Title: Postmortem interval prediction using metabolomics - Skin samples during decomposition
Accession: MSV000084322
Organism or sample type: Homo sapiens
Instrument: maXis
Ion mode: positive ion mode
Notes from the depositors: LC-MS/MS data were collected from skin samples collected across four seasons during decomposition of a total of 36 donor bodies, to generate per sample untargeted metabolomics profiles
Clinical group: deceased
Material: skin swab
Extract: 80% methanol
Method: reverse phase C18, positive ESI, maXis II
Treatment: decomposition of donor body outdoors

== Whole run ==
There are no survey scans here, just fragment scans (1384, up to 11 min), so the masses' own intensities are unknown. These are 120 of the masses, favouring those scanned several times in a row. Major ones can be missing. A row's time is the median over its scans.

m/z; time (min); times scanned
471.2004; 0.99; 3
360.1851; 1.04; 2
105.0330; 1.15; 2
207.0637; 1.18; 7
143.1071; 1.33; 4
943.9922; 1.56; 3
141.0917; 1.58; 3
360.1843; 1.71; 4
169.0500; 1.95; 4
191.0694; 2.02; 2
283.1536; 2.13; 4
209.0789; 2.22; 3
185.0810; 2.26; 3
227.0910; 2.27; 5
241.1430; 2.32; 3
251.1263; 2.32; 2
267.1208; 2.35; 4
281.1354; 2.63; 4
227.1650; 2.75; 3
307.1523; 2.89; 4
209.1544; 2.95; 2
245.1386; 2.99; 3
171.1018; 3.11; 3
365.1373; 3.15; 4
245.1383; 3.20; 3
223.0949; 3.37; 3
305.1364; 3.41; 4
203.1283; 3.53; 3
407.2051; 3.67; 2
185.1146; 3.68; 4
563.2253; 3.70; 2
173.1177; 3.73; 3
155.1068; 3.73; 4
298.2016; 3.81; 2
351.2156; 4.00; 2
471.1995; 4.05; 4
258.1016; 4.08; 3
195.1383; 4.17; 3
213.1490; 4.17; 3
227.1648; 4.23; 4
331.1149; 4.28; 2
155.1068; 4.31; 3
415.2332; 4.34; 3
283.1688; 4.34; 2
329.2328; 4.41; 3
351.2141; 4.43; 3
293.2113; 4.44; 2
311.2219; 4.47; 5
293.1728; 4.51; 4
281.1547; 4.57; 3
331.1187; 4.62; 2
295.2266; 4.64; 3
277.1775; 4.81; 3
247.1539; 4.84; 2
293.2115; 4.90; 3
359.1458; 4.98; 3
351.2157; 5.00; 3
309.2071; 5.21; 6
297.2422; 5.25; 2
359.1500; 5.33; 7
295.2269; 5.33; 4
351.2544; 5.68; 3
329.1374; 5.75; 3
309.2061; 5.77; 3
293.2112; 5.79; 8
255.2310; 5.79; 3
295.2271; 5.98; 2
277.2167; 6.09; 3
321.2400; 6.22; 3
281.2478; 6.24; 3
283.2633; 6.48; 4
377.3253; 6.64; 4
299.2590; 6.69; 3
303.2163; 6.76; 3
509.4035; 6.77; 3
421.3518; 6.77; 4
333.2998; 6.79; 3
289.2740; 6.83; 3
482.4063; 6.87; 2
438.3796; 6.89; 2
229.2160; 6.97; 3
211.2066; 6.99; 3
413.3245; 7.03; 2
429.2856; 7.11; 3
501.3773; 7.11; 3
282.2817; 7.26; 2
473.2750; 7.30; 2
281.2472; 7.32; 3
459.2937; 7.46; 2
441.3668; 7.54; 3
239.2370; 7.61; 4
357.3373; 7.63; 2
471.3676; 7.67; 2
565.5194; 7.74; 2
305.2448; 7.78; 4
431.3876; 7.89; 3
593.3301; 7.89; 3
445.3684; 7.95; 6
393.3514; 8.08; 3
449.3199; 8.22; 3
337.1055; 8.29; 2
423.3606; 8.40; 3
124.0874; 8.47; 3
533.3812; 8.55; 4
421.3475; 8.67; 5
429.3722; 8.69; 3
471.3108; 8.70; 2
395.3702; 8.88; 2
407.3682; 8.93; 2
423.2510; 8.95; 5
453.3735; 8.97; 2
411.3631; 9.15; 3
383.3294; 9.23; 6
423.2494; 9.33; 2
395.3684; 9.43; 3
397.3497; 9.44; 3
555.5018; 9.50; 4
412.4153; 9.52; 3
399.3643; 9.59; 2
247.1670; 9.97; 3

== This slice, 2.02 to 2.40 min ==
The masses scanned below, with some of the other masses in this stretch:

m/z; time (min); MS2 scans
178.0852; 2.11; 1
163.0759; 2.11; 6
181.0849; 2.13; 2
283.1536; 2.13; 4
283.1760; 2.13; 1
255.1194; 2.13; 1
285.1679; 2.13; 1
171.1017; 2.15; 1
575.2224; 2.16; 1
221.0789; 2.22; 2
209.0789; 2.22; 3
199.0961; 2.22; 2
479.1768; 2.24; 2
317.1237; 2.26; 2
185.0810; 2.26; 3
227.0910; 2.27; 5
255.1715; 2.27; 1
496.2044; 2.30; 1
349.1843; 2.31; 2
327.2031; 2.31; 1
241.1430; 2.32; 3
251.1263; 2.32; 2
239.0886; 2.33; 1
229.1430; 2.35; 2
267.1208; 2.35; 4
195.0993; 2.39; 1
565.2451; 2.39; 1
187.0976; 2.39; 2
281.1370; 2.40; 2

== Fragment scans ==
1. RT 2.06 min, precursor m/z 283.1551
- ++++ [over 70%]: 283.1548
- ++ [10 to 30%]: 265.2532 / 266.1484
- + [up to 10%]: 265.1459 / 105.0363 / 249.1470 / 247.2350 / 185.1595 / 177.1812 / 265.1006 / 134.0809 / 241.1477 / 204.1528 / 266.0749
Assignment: Neutral losses: H2O to 265.1459, C2H2O to 241.1477. Fragments with one fitting formula: 134.0809 C5H12NO3+.

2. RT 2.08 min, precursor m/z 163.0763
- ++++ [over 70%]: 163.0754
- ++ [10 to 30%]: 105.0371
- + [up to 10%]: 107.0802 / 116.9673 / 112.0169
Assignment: Best ion formula, uncertain: C10H11O2+. This scan alone may not settle the call.

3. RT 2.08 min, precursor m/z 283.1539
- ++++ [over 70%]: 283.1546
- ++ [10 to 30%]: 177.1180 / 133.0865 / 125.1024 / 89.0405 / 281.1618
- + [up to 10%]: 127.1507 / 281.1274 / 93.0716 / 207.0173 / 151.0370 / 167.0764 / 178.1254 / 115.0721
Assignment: Best ion formula, uncertain: C15H23O5+. Another ion of the same compound would help confirm this.

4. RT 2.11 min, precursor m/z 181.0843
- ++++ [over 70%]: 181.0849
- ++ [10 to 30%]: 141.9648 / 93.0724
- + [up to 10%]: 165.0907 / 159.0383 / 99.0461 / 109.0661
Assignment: Best ion formula, uncertain: C10H13O3+. This scan alone may not settle the call.

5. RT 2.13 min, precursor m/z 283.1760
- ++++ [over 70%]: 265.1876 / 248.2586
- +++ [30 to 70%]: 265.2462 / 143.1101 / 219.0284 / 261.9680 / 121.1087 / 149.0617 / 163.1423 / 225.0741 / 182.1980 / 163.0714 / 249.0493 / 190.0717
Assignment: Best ion formula, uncertain: C12H27O7+. This scan alone may not settle the call. Some main peaks are unassigned, so the spectrum may be mixed.

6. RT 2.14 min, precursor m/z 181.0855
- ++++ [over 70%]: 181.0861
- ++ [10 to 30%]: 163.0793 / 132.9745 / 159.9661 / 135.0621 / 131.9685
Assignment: Best ion formula, uncertain: C10H13O3+.

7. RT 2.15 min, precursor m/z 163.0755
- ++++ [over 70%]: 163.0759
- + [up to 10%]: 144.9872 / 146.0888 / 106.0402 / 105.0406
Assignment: Best ion formula, uncertain: C10H11O2+. This scan alone may not settle the call.

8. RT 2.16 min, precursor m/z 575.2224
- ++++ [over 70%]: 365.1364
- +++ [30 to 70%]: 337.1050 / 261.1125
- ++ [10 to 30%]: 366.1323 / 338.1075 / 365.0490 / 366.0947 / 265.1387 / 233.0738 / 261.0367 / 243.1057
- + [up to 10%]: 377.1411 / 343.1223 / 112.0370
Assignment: Likely formula C31H36O9 ([M+Na]+, ion C31H36NaO9+). This scan alone may not settle the call.
Fragment ions: 377.1411: C23H21O5+ | 265.1387: C13H22NaO4+ | 243.1057: C8H19O8+

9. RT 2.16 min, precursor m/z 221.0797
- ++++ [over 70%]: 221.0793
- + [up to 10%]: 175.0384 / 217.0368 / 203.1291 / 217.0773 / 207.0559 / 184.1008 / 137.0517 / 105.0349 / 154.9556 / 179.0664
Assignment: Composition C10H14NaO4+; not identified further. Another ion of the same compound would help confirm this.

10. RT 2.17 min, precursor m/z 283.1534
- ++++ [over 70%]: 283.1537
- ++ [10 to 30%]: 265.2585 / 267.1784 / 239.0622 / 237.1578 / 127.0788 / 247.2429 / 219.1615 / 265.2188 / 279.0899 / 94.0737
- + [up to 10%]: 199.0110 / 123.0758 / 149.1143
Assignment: Best ion formula, uncertain: C15H23O5+. This scan alone may not settle the call. Some main peaks are unassigned, so the spectrum may be mixed.

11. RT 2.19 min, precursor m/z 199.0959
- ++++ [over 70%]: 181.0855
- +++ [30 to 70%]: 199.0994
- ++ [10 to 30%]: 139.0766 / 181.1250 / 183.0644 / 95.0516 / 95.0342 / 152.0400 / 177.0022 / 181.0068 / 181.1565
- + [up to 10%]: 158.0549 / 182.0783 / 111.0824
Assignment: Likely formula C10H14O4 ([M+H]+, ion C10H15O4+).
Fragment ions: 183.0644: C9H11O4+ | 181.0855: C10H13O3+ | 139.0766: C8H11O2+ | 95.0342: C2H7O4+
Possible structures for C10H14O4 [M+H]+ (probability): 1-(8-hydroxy-1,4-dioxaspiro[4.5]dec-7-en-7-yl)ethanone, CC(=O)C1=C(O)CCC2(C1)OCCO2: 0.04 | Cephalosporolide F, CC1CCC2(CC3OC(=O)CC3O2)O1: 0.03 | spiro[1,3-dioxolane-2,9'-3-oxabicyclo[3.3.1]nonane]-7'-one, O=C1CC2COCC(C1)C21OCCO1: 0.03 | none of these: 0.90

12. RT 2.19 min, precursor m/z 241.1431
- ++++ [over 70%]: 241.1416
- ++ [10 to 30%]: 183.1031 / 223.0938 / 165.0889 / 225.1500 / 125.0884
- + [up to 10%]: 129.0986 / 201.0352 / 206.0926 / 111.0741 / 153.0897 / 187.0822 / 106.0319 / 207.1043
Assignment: Best ion formula, uncertain: C13H21O4+. Another ion of the same compound would help confirm this.

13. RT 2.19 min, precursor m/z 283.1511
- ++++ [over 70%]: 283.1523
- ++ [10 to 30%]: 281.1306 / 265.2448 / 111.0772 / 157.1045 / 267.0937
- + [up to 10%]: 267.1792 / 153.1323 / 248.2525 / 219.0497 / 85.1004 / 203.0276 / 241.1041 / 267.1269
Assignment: Best ion formula, uncertain: C15H23O5+. This scan alone may not settle the call.

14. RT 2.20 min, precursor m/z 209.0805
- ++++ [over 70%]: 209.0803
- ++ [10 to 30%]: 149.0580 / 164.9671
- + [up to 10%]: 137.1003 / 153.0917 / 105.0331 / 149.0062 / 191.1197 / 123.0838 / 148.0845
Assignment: Composition C11H13O4+; not identified further. This scan alone may not settle the call.

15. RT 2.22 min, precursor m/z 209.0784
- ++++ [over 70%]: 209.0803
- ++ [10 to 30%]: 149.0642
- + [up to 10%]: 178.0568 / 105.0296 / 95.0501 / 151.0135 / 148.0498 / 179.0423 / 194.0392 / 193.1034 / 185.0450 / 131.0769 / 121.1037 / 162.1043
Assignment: Best ion formula, uncertain: C11H13O4+. This scan alone may not settle the call.

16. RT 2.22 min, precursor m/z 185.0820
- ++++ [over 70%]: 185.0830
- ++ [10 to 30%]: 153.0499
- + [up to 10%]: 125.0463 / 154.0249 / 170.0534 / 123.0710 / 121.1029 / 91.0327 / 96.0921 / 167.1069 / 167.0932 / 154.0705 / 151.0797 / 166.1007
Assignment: Best ion formula, uncertain: C9H13O4+. This scan alone may not settle the call.

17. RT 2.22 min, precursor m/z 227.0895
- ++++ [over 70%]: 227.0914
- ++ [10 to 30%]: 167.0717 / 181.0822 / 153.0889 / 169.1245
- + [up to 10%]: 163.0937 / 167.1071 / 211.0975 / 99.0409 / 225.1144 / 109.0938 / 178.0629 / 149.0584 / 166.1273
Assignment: Best ion formula, uncertain: C11H15O5+. This scan alone may not settle the call.

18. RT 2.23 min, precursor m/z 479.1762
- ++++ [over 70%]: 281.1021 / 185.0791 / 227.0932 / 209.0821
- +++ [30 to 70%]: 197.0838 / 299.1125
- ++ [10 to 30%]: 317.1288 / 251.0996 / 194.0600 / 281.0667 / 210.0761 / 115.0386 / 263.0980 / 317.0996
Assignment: [M+H]+ of C20H30O13; probably Kelampayoside A, COc1cc(OC2OC(COC3OCC(O)(CO)C3O)C(O)C(O)C2O)cc(OC)c1OC or a near isomer.
Fragment ions: 317.0996: C17H17O6+ | 299.1125: C14H19O7+ | 281.1021: C14H17O6+ | 227.0932: C11H15O5+ | 209.0821: C11H13O4+ | 185.0791: C9H13O4+ | 115.0386: C5H7O3+
Possible structures for C20H30O13 [M+H]+ (probability): Kelampayoside A, COc1cc(OC2OC(COC3OCC(O)(CO)C3O)C(O)C(O)C2O)cc(OC)c1OC: 0.23 | COc1cc(OC2OC(COC3OCC(O)C(O)C3O)C(O)C(O)C2O)cc(OC)c1OC: 0.03 | none of these: 0.74

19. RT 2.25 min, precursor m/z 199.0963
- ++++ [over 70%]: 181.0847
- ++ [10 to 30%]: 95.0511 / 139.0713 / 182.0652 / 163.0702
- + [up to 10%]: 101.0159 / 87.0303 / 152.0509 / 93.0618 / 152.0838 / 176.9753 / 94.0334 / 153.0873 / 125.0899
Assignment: Best ion formula, uncertain: C10H15O4+.
Fragment ions: 181.0847: C10H13O3+
Possible structures for C10H14O4 [M+H]+ (probability): Cephalosporolide F, CC1CCC2(CC3OC(=O)CC3O2)O1: 0.05 | 6-Hydroxyramulosin, CC1CC2CC(O)CC(O)=C2C(=O)O1: 0.04 | 2-butyl-4-(hydroxymethyl)uran-3-carboxylic acid, CCCCc1occ(CO)c1C(=O)O: 0.03 | none of these: 0.88

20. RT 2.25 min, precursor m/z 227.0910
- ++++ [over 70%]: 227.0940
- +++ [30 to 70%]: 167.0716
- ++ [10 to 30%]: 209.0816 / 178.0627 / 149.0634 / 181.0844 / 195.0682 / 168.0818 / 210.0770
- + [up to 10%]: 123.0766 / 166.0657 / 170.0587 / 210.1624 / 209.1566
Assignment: Composition C11H15O5+; not identified further. Possibly formed in the source.
Fragment ions: 227.0940: C11H15O5+ precursor | 209.0816: C11H13O4+ | 181.0844: C10H13O3+ | 167.0716: C9H11O3+

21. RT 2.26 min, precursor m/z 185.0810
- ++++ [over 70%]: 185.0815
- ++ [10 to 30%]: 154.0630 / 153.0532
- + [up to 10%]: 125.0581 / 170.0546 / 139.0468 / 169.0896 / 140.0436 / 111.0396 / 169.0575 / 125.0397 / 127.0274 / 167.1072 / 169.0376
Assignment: [M+H]+ of C9H12O4; probably 3,4,5-Trimethoxyphenol, COc1cc(O)cc(OC)c1OC or a near isomer. This scan alone may not settle the call.
Fragment ions: 185.0815: C9H13O4+ precursor | 153.0532: C8H9O3+ | 125.0581: C7H9O2+
Possible structures for C9H12O4 [M+H]+ (probability): 3,4,5-Trimethoxyphenol, COc1cc(O)cc(OC)c1OC: 0.21 | 2,4,5-trimethoxyphenol, COc1cc(OC)c(OC)cc1O: 0.05 | 2,3,5-trimethoxyphenol, COc1cc(O)c(OC)c(OC)c1: 0.04 | none of these: 0.70

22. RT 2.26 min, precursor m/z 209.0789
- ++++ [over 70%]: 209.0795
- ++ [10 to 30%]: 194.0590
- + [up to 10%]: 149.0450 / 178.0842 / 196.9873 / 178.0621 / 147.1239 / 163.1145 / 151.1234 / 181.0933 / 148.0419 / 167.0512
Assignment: Best ion formula, uncertain: C11H13O4+. This scan alone may not settle the call.

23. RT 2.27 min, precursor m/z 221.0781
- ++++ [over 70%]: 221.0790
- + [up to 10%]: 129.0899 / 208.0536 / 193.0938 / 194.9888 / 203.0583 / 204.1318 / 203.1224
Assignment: Comes out with scan 11, and the two masses fit one molecule, C10H14O4, as [M+H]+ there and [M+Na]+ here. So this ion is probably C10H14NaO4+.

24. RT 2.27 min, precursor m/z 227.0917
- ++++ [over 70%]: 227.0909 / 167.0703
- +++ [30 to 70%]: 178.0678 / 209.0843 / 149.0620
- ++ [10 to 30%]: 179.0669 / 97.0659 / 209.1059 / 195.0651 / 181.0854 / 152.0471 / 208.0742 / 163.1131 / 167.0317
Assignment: Best ion formula, uncertain: C11H15O5+. Possibly formed in the source.

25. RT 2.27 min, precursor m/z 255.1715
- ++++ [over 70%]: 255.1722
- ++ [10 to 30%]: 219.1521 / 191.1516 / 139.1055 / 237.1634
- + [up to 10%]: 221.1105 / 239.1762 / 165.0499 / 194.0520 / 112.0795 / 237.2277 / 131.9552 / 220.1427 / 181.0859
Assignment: Neutral losses: H2O to 237.1634, 2 H2O to 219.1521.

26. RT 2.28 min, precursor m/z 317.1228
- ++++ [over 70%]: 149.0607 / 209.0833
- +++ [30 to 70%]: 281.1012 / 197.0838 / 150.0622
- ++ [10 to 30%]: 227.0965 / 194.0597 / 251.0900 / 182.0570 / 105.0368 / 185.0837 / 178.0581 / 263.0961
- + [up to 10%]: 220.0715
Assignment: Likely formula C14H20O8 ([M+H]+, ion C14H21O8+). This scan alone may not settle the call.
Fragment ions: 281.1012: C14H17O6+ | 251.0900: C13H15O5+ | 209.0833: C11H13O4+ | 149.0607: C9H9O2+

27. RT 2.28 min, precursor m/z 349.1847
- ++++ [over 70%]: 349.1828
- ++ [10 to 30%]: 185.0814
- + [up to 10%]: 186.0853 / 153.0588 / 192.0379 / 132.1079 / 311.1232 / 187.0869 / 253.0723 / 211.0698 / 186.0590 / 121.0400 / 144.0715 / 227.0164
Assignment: Tentatively heptaethylene glycol, OCCOCCOCCOCCOCCOCCOCCO (C14H30O8, [M+Na]+). Another ion of the same compound would help confirm this.
Fragment ions: 349.1828: C14H30NaO8+ precursor | 185.0814: C9H13O4+

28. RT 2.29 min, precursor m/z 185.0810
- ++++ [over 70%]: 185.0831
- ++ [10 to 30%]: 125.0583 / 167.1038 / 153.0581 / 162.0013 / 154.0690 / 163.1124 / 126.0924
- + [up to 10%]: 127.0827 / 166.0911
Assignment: Composition C9H13O4+; not identified further. This scan alone may not settle the call.

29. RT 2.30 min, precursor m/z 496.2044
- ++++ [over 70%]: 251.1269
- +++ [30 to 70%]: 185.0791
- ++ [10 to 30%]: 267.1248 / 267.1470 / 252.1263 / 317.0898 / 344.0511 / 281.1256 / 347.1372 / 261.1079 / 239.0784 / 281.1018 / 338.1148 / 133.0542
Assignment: Composition C20H34NO13+; not identified further. This scan alone may not settle the call.
Fragment ions: 317.0898: C13H17O9+ | 267.1248: C14H19O5+ | 251.1269: C14H19O4+ | 185.0791: C9H13O4+

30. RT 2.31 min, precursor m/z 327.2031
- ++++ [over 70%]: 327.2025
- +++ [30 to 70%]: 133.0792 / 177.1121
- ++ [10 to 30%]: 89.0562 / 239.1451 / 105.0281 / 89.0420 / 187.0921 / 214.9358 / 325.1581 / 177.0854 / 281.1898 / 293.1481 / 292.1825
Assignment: Appears at about the same time as scan 27, and together they fit one molecule, C14H30O8, as [M+Na]+ there and [M+H]+ here. That would make the ion C14H31O8+.

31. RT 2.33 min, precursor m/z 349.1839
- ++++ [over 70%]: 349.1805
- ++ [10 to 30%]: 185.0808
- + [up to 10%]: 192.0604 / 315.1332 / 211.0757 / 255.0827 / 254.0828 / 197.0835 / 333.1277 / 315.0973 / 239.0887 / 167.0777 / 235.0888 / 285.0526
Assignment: Best ion formula, uncertain: C14H30NaO8+. Another ion of the same compound would help confirm this.

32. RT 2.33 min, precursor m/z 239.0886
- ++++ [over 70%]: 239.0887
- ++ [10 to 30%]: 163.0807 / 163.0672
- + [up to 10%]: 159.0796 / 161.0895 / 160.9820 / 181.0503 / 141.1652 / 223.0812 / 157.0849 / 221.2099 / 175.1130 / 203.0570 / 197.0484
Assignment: Best ion formula, uncertain: C12H15O5+. This scan alone may not settle the call.

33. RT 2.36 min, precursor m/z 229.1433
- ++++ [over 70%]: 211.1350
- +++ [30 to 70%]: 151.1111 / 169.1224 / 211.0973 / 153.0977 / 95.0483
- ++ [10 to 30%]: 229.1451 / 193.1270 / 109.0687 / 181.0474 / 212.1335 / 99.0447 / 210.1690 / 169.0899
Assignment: Likely formula C12H20O4 ([M+H]+, ion C12H21O4+). Some main peaks are unassigned, so the spectrum may be mixed.

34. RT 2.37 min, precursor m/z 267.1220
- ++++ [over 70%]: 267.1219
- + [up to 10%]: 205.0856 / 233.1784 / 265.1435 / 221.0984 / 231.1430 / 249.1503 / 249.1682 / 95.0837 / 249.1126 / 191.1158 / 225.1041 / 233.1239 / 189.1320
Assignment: Best ion formula, uncertain: C14H19O5+. This scan alone may not settle the call.

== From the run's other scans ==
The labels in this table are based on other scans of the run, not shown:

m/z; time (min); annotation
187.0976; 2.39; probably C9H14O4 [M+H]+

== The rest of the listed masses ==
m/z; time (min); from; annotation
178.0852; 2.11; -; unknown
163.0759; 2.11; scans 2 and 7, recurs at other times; tentatively C10H11O2+ (perhaps background, or a peak's tail)
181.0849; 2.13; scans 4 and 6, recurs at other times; tentatively C10H13O3+ (perhaps background, or a peak's tail)
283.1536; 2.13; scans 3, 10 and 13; tentatively C15H23O5+
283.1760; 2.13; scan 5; tentatively C12H27O7+ (the spectrum may be mixed), in a PEG-type series, so probably a contaminant
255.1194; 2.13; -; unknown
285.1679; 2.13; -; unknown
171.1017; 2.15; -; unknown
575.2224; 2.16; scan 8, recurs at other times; probably C31H36O9 [M+Na]+ (perhaps background, or a peak's tail)
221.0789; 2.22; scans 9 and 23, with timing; probably [M+Na]+ of the molecule that gives 199.0961 (C10H14O4)
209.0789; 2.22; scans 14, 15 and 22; probably C11H13O4+
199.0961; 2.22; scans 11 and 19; probably C10H14O4 [M+H]+
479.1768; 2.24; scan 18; likely Kelampayoside A or an isomer, C20H30O13 [M+H]+
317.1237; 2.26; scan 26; probably C14H20O8 [M+H]+
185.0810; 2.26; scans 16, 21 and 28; likely 3,4,5-Trimethoxyphenol or an isomer, C9H12O4 [M+H]+
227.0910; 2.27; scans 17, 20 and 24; tentatively C11H15O5+
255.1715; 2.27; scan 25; unknown
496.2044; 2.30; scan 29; probably C20H34NO13+
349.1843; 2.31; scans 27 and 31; tentatively heptaethylene glycol, C14H30O8 [M+Na]+, usually a lab contaminant
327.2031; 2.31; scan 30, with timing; probably [M+H]+ of the molecule that gives 349.1843 (tentatively heptaethylene glycol), usually a lab contaminant
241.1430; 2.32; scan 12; tentatively C13H21O4+
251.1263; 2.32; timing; probably [M+Na]+ of the molecule that gives 229.1430 (C12H20O4)
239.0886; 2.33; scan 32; tentatively C12H15O5+
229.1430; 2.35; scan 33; probably C12H20O4 [M+H]+ (the spectrum may be mixed)
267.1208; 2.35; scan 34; tentatively C14H19O5+
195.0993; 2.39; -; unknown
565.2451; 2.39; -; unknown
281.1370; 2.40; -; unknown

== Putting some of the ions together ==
- At 2.22 min, 2 masses probably come from one molecule, C10H14O4: 199.0961 [M+H]+ and 221.0789 [M+Na]+.
- At 2.31 min, 2 masses probably come from one molecule, tentatively heptaethylene glycol (C14H30O8), usually a lab contaminant: 349.1843 [M+Na]+ and 327.2031 [M+H]+.
- At 2.35 min, 2 masses probably come from one molecule, C12H20O4: 229.1430 [M+H]+ and 251.1263 [M+Na]+.